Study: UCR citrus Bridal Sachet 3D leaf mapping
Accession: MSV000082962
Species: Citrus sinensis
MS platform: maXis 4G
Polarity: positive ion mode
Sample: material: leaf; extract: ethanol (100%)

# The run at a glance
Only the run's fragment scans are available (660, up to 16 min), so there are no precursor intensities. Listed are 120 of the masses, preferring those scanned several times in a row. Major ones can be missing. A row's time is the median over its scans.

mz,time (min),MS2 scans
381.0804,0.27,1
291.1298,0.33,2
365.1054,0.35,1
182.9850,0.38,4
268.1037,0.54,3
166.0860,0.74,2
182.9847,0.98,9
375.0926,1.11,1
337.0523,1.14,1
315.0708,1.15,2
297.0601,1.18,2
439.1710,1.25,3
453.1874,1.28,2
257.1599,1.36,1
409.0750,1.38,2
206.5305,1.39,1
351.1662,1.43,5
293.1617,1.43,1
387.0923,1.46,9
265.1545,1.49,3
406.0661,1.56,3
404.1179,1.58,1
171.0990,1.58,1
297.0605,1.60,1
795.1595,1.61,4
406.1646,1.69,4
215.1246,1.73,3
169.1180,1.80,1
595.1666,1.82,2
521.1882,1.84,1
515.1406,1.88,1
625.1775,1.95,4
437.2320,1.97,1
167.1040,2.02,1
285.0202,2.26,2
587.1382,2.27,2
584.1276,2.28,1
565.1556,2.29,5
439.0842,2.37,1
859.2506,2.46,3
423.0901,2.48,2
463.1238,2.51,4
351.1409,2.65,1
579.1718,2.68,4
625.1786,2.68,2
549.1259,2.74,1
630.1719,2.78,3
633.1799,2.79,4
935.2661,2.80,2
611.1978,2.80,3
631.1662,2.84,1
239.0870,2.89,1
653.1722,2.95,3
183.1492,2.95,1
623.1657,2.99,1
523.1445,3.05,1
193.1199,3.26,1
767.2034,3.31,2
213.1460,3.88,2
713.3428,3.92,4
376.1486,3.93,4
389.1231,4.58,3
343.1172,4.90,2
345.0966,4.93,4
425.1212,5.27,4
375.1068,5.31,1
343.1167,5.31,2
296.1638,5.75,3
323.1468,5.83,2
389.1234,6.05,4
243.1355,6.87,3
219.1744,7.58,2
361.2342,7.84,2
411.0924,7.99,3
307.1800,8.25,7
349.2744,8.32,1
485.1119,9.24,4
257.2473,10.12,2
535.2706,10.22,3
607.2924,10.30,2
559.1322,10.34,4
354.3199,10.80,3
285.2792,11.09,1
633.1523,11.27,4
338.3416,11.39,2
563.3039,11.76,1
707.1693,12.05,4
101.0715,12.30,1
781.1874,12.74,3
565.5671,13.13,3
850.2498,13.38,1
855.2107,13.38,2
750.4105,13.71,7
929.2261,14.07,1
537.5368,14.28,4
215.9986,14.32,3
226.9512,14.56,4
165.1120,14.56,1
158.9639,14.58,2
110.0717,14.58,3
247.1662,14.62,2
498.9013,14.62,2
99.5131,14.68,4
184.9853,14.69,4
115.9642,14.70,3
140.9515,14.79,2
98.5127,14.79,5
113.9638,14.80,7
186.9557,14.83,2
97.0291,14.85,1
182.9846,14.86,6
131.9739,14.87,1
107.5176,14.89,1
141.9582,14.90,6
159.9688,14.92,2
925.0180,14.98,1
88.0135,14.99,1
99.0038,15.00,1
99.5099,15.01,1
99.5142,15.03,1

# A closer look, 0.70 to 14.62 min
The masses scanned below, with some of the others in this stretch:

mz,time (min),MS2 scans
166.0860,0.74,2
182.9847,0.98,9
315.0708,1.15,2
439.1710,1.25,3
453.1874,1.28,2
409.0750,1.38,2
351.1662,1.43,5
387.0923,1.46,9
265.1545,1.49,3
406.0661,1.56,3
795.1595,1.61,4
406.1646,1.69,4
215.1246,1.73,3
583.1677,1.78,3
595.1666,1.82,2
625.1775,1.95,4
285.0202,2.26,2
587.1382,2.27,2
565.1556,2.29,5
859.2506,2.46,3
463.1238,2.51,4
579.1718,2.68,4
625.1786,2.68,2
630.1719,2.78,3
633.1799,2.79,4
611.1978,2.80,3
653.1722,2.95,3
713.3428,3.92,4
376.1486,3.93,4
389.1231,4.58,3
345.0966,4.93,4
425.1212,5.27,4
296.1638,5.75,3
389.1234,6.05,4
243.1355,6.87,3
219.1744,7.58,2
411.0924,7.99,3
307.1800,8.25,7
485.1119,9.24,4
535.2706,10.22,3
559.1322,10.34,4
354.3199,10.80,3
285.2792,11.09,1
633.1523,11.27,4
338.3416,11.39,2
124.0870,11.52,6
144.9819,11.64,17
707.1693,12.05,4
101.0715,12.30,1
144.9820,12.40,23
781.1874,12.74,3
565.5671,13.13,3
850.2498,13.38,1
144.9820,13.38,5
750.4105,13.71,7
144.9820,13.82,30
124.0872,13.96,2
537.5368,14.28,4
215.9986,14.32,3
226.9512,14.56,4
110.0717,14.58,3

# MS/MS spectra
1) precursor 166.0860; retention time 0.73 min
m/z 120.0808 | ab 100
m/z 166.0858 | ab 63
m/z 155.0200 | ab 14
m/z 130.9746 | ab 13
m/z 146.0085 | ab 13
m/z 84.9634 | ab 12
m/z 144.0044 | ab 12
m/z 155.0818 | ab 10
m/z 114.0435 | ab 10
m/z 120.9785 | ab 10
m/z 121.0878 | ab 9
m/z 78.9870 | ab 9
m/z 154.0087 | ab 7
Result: Ion C9H12NO2+, likely [M+H]+ of C9H11NO2; structure open. Confidence 0.98.
Peaks:
- 120.0808: C8H10N+ (CH2O2 lost)
- 166.0858: C9H12NO2+ (precursor)

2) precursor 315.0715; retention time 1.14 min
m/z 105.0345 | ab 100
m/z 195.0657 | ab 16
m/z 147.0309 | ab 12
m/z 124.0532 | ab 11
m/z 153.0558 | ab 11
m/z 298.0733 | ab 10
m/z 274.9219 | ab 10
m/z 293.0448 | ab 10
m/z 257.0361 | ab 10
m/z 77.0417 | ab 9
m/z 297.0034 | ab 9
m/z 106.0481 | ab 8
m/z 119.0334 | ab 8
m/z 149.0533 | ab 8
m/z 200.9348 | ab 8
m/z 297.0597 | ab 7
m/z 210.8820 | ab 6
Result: Ion formula C13H15O9+; adduct and structure open. This ion alone may not settle the call. Confidence 0.97.
Peaks:
- 105.0345: C7H5O+
- 119.0334: C4H7O4+ (C9H8O5 lost)
- 195.0657: C10H11O4+ (C3H4O5 lost)
- 297.0597: C13H13O8+ (H2O lost)

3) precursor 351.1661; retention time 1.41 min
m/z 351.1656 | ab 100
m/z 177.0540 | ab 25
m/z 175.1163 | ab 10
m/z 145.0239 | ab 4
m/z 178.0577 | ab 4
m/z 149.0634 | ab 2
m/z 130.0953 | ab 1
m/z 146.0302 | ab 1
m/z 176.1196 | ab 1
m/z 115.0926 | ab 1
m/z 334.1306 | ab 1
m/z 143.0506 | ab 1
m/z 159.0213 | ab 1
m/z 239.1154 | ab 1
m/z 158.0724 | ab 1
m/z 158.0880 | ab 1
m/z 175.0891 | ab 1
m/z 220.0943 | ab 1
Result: Ion C16H23N4O5+, likely [M+H]+ of C16H22N4O5; structure open. Confidence 0.95. Likely class: Carboxylic acids and derivatives.
Peaks:
- 145.0239: C4H5N2O4+
- 177.0540: C10H9O3+ (C6H14N4O2 lost)
- 351.1656: C16H23N4O5+ (precursor)
Ranked candidates for C16H22N4O5 [M+H]+:
- 0.20 COc1cc(C=CC(=O)NC(CCCNC(=N)N)C(=O)O)ccc1O (in silico)
- 0.06 COc1ccc(C=CC(=O)NC(CCCN=C(N)N)C(=O)O)cc1O
- 0.74 other

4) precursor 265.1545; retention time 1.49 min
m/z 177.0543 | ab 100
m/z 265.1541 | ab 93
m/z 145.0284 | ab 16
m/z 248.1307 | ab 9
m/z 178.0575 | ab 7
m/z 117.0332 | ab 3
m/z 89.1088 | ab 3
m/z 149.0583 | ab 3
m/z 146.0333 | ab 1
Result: Feruloylputrescine, COc1cc(C=CC(=O)NCCCCN)ccc1O; C14H20N2O3, [M+H]+. No standard was run. Confidence 0.99. Likely class: Cinnamic acids and derivatives.
Peaks:
- 145.0284: C9H5O2+
- 177.0543: C10H9O3+ feruloyl acylium
- 265.1541: C14H21N2O3+ (precursor)
Ranked candidates for C14H20N2O3 [M+H]+:
- 0.99 Feruloylputrescine, COc1cc(C=CC(=O)NCCCCN)ccc1O
- 0.01 other

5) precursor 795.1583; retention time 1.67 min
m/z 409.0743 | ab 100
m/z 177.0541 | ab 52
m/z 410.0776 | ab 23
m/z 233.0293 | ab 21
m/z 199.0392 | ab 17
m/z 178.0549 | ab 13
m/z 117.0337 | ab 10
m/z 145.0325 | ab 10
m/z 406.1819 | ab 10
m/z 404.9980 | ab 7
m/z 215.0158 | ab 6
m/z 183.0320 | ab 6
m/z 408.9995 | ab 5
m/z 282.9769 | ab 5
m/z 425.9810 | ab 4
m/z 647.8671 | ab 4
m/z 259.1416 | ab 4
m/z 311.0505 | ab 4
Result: Ion formula C32H36NaO22+; adduct and structure open. Confidence 0.97. Likely class: Organooxygen compounds.
Peaks:
- 117.0337: C8H5O+
- 177.0541: C10H9O3+
- 199.0392: C12H7O3+
- 233.0293: C8H9O8+

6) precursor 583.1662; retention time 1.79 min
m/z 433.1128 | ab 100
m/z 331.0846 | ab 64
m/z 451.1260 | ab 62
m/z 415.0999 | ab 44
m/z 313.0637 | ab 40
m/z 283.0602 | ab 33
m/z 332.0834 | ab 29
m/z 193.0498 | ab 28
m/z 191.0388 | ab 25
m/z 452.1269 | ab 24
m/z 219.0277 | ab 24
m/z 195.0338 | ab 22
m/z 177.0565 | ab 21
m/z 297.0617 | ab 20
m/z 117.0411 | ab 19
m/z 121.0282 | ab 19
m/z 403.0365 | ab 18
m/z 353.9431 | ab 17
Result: Ion formula C26H31O15+; adduct and structure open. Confidence 0.95.
Peaks:
- 121.0282: C7H5O2+
- 193.0498: C10H9O4+
- 219.0277: C11H7O5+
- 283.0602: C16H11O5+
- 297.0617: C13H13O8+
- 331.0846: C10H19O12+
- 415.0999: C21H19O9+ (C5H12O6 lost)
- 433.1128: C21H21O10+ (C5H10O5 lost)
- 451.1260: C21H23O11+ (C5H8O4 lost)

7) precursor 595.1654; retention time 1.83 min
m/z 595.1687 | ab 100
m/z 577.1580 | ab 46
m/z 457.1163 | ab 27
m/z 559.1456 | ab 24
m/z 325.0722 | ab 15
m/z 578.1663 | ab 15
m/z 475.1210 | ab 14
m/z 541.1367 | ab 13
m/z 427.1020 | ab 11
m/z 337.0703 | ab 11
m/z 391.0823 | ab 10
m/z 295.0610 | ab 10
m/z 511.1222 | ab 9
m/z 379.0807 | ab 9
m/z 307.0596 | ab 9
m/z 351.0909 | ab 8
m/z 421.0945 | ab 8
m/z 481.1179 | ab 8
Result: Putatively Vicenin 2 (C27H30O15, [M+H]+): O=c1cc(-c2ccc(O)cc2)oc2c(C3OC(CO)C(O)C(O)C3O)c(O)c(C3OC(CO)C(O)C(O)C3O)c(O)c12 Isomers are not excluded. (Phenylpropanoids and polyketides > Flavonoids).
Peaks:
- 295.0610: C17H11O5+
- 307.0596: C18H11O5+
- 337.0703: C19H13O6+
- 351.0909: C13H19O11+
- 391.0823: C15H19O12+
- 421.0945: C16H21O13+ (C11H10O2 lost)
- 427.1020: C22H19O9+ (C5H12O6 lost)
- 457.1163: C16H25O15+ (C11H6 lost)
- 475.1210: C23H23O11+ (C4H8O4 lost)
- 481.1179: C18H25O15+ (C9H6 lost)
- 511.1222: C26H23O11+
- 541.1367: C27H25O12+ (3 H2O lost)
- 559.1456: C27H27O13+ (2 H2O lost)
- 577.1580: C27H29O14+ (H2O lost)
- 595.1687: C27H31O15+ (precursor)

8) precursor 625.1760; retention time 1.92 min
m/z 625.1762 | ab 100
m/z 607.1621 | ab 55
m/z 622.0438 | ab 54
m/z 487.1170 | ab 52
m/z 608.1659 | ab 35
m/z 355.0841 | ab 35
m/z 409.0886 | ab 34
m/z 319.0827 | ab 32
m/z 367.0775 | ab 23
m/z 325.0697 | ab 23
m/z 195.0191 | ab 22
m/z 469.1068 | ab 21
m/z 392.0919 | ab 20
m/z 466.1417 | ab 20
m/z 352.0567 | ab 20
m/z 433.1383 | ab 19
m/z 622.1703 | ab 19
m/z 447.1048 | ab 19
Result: Ion formula C28H33O16+; adduct and structure open. Confidence 0.91.
Peaks:
- 319.0827: C16H15O7+
- 325.0697: C18H13O6+
- 355.0841: C12H19O12+
- 367.0775: C20H15O7+
- 447.1048: C25H19O8+
- 487.1170: C24H23O11+ (C4H10O5 lost)
- 607.1621: C28H31O15+ (H2O lost)
- 625.1762: C28H33O16+ (precursor)

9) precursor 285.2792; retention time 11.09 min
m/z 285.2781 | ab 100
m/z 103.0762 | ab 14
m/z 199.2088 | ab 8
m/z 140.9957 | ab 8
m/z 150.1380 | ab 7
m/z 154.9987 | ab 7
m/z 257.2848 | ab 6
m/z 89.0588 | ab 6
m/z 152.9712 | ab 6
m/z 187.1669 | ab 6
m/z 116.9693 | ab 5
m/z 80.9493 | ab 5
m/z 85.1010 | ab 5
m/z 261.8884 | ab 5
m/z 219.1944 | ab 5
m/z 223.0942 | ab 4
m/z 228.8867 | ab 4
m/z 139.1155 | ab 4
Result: Ion C18H37O2+, likely [M+H]+ of C18H36O2; structure open.

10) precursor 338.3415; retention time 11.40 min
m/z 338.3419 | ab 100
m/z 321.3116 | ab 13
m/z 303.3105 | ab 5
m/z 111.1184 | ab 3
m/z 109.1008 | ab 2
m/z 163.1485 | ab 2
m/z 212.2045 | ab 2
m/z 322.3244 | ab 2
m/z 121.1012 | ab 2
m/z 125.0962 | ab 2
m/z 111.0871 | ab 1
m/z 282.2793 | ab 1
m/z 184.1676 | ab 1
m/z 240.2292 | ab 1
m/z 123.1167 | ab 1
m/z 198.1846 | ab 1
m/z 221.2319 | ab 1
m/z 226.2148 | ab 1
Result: Probably FA 22:1 amide, C22H43NO, as [M+H]+. Confidence 0.77.
Peaks:
- 109.1008: C8H13+
- 121.1012: C9H13+
- 123.1167: C9H15+
- 125.0962: C8H13O+
- 163.1485: C12H19+
- 184.1676: C11H22NO+ (C11H22 lost)
- 198.1846: C12H24NO+ (C10H20 lost)
- 226.2148: C14H28NO+ (C8H16 lost)
- 240.2292: C15H30NO+ (C7H14 lost)
- 282.2793: C18H36NO+ (C4H8 lost)
- 321.3116: C22H41O+ (NH3 lost)
- 338.3419: C22H44NO+ (precursor)

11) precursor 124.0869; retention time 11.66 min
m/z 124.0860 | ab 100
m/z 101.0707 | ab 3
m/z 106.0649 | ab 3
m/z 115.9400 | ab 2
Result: Best ion formula, uncertain: C6H10N3+.

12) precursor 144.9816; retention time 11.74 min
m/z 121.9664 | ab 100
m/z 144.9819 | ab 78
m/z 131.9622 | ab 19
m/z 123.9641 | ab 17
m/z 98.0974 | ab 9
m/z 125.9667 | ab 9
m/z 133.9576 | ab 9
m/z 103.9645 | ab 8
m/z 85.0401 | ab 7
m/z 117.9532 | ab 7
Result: Reads as inorganic or metal-containing ion. Confidence 0.80.

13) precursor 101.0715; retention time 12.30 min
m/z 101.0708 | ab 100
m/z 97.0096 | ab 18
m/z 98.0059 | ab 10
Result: Best ion formula, uncertain: C4H9N2O+. This scan alone may not settle the call.

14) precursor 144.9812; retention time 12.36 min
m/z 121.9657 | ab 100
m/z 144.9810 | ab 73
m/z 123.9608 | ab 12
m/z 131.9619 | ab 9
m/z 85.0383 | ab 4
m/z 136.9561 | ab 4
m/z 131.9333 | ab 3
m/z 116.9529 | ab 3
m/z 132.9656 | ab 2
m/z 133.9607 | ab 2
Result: Reads as inorganic or metal-containing ion. Confidence 0.80.

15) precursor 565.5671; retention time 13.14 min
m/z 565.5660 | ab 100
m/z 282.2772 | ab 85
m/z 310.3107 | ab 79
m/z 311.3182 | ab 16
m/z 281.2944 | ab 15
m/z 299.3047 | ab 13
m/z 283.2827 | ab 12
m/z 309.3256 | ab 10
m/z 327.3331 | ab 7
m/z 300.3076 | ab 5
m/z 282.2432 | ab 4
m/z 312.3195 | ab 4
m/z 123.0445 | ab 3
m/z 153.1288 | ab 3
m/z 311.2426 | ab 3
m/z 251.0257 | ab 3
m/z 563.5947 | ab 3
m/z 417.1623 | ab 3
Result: Likely N-[2-(hexadecanoylamino)ethyl]octadecanamide, CCCCCCCCCCCCCCCCCC(=O)NCCNC(=O)CCCCCCCCCCCCCCC or a close isomer (C36H72N2O2, [M+H]+). Confidence 0.72.
Peaks:
- 281.2944: C18H37N2+
- 282.2432: C17H32NO2+
- 282.2772: C18H36NO+
- 299.3047: C18H39N2O+
- 309.3256: C20H41N2+
- 310.3107: C20H40NO+
- 327.3331: C20H43N2O+
- 565.5660: C36H73N2O2+ (precursor)

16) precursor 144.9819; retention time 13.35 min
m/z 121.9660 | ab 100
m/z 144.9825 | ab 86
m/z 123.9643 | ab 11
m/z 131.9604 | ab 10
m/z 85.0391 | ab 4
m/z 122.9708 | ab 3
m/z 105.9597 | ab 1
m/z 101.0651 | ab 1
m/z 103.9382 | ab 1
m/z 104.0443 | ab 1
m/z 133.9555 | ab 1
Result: Reads as inorganic or metal-containing ion. Confidence 0.80.

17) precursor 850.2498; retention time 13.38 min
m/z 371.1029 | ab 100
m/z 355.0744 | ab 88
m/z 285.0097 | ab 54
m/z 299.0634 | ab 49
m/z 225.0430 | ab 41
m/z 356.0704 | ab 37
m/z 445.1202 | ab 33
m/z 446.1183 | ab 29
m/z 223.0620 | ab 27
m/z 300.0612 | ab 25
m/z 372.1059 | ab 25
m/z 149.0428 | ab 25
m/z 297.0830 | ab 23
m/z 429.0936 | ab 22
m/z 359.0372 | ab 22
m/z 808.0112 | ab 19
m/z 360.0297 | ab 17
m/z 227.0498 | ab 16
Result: Reads as siloxane background ion. This scan alone may not settle the call. Confidence 0.93.

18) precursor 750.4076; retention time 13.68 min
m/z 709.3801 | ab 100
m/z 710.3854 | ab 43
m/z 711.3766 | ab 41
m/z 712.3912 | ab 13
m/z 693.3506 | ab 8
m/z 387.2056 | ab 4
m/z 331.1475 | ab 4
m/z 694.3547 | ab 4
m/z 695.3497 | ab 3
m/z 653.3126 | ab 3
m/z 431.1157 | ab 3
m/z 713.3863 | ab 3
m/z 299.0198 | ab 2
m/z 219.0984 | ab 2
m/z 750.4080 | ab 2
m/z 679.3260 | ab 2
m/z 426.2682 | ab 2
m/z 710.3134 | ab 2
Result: Candidate ion formulas, none certain: C39H60NO13+ 0.15.

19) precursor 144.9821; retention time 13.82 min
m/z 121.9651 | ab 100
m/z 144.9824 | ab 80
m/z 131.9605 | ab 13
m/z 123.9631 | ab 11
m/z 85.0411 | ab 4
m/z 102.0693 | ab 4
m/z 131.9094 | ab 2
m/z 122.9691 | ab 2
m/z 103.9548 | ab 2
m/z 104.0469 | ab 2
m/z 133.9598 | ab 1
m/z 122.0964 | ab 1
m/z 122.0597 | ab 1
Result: Reads as inorganic or metal-containing ion. Confidence 0.80.

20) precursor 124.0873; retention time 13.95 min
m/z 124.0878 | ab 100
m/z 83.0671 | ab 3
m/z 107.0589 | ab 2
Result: Ion formula C6H10N3+; adduct and structure open. This scan alone may not settle the call.

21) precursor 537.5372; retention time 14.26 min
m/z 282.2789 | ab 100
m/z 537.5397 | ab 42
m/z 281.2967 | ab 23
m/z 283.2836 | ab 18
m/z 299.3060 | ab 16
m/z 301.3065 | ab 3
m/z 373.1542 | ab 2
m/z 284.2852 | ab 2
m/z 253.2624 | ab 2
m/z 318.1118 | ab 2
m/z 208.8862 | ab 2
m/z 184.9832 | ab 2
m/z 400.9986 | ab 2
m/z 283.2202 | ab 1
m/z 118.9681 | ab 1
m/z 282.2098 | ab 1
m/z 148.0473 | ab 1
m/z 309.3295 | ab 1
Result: [M+H]+ of C34H68N2O2; a weak lead is N-[2-(hexadecanoylamino)ethyl]hexadecanamide, CCCCCCCCCCCCCCCC(=O)NCCNC(=O)CCCCCCCCCCCCCCC or something close to it. Confidence 0.67. Likely class: Fatty Acyls.
Peaks:
- 281.2967: C18H37N2+
- 282.2789: C18H36NO+
- 299.3060: C18H39N2O+
- 537.5397: C34H69N2O2+ (precursor)

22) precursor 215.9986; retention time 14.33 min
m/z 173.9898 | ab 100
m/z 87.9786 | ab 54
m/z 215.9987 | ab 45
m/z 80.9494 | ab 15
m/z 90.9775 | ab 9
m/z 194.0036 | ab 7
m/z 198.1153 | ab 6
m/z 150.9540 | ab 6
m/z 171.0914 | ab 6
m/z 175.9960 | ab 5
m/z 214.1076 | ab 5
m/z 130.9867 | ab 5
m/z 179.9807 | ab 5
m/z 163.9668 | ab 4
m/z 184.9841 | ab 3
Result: Reads as inorganic or metal-containing ion. This scan alone may not settle the call. Confidence 0.78.

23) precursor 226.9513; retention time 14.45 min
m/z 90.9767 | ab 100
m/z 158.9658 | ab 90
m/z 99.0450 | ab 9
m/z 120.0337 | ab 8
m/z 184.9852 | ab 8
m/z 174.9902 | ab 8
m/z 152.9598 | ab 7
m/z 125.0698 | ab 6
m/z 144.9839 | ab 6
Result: Reads as salt cluster ion. Confidence 0.80.

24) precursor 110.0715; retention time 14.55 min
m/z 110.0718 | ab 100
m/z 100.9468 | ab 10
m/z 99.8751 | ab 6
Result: Ion formula C5H8N3+; adduct and structure open. This scan alone may not settle the call.

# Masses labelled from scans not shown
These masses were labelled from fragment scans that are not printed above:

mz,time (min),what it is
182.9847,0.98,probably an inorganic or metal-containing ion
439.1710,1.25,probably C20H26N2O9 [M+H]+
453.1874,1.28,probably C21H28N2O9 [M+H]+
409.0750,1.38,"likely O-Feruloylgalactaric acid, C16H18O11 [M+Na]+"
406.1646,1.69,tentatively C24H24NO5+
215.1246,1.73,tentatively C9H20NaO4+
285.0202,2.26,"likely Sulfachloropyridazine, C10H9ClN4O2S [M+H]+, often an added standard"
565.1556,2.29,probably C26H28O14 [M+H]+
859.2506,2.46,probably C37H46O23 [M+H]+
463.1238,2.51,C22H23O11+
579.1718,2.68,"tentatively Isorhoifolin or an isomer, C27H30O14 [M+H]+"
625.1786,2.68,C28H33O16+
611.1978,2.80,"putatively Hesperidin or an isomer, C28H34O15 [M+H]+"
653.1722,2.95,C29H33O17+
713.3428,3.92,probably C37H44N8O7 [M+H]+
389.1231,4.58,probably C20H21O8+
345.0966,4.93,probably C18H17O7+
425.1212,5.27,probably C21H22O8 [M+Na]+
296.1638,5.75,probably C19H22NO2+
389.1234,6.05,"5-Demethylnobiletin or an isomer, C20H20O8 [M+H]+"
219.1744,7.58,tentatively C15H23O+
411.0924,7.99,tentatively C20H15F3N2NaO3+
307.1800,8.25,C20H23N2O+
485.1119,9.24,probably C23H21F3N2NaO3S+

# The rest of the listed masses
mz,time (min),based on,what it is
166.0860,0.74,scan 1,probably C9H11NO2 [M+H]+
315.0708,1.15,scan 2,probably C13H15O9+
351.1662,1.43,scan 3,probably C16H22N4O5 [M+H]+
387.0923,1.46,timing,probably [M+H]+ of the molecule that gives 409.0750 (likely O-Feruloylgalactaric acid)
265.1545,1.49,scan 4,"Feruloylputrescine, C14H20N2O3 [M+H]+"
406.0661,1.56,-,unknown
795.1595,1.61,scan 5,C32H36NaO22+
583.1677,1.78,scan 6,C26H31O15+
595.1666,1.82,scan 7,"putatively Vicenin 2, C27H30O15 [M+H]+"
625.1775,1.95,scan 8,C28H33O16+
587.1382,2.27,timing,probably [M+Na]+ of the molecule that gives 565.1556 (C26H28O14)
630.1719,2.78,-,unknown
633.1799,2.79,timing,probably [M+Na]+ of the molecule that gives 611.1978 (putatively Hesperidin or an isomer)
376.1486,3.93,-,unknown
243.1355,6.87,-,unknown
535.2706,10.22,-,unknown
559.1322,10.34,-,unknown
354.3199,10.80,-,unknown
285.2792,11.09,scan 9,probably C18H36O2 [M+H]+
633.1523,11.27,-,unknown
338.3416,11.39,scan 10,"likely FA 22:1 amide, C22H43NO [M+H]+, usually a lab contaminant"
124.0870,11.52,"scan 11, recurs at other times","tentatively C6H10N3+ (perhaps background, or a peak's tail)"
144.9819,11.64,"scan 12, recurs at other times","probably an inorganic or metal-containing ion (perhaps background, or a peak's tail)"
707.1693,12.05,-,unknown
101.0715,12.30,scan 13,tentatively C4H9N2O+
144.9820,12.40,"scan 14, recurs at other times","probably an inorganic or metal-containing ion (perhaps background, or a peak's tail)"
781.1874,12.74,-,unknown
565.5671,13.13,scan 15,"likely N-[2-(hexadecanoylamino)ethyl]octadecanamide or an isomer, C36H72N2O2 [M+H]+, usually a lab contaminant"
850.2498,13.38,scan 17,probably a siloxane background ion
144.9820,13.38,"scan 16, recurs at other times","probably an inorganic or metal-containing ion (perhaps background, or a peak's tail)"
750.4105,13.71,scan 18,unknown
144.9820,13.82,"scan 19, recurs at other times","probably an inorganic or metal-containing ion (perhaps background, or a peak's tail)"
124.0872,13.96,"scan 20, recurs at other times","probably C6H10N3+ (perhaps background, or a peak's tail)"
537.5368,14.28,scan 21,"tentatively N-[2-(hexadecanoylamino)ethyl]hexadecanamide or an isomer, C34H68N2O2 [M+H]+, usually a lab contaminant"
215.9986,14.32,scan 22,probably an inorganic or metal-containing ion
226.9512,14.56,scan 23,probably a salt cluster ion
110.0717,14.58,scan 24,probably C5H8N3+

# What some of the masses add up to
- At 1.38 min, 2 masses probably come from one molecule, likely O-Feruloylgalactaric acid (C16H18O11): 409.0750 [M+Na]+ and 387.0923 [M+H]+.
- At 2.29 min, 2 masses probably come from one molecule, C26H28O14: 565.1556 [M+H]+ and 587.1382 [M+Na]+.
- At 2.80 min, 2 masses probably come from one molecule, putatively Hesperidin or an isomer (C28H34O15): 611.1978 [M+H]+ and 633.1799 [M+Na]+.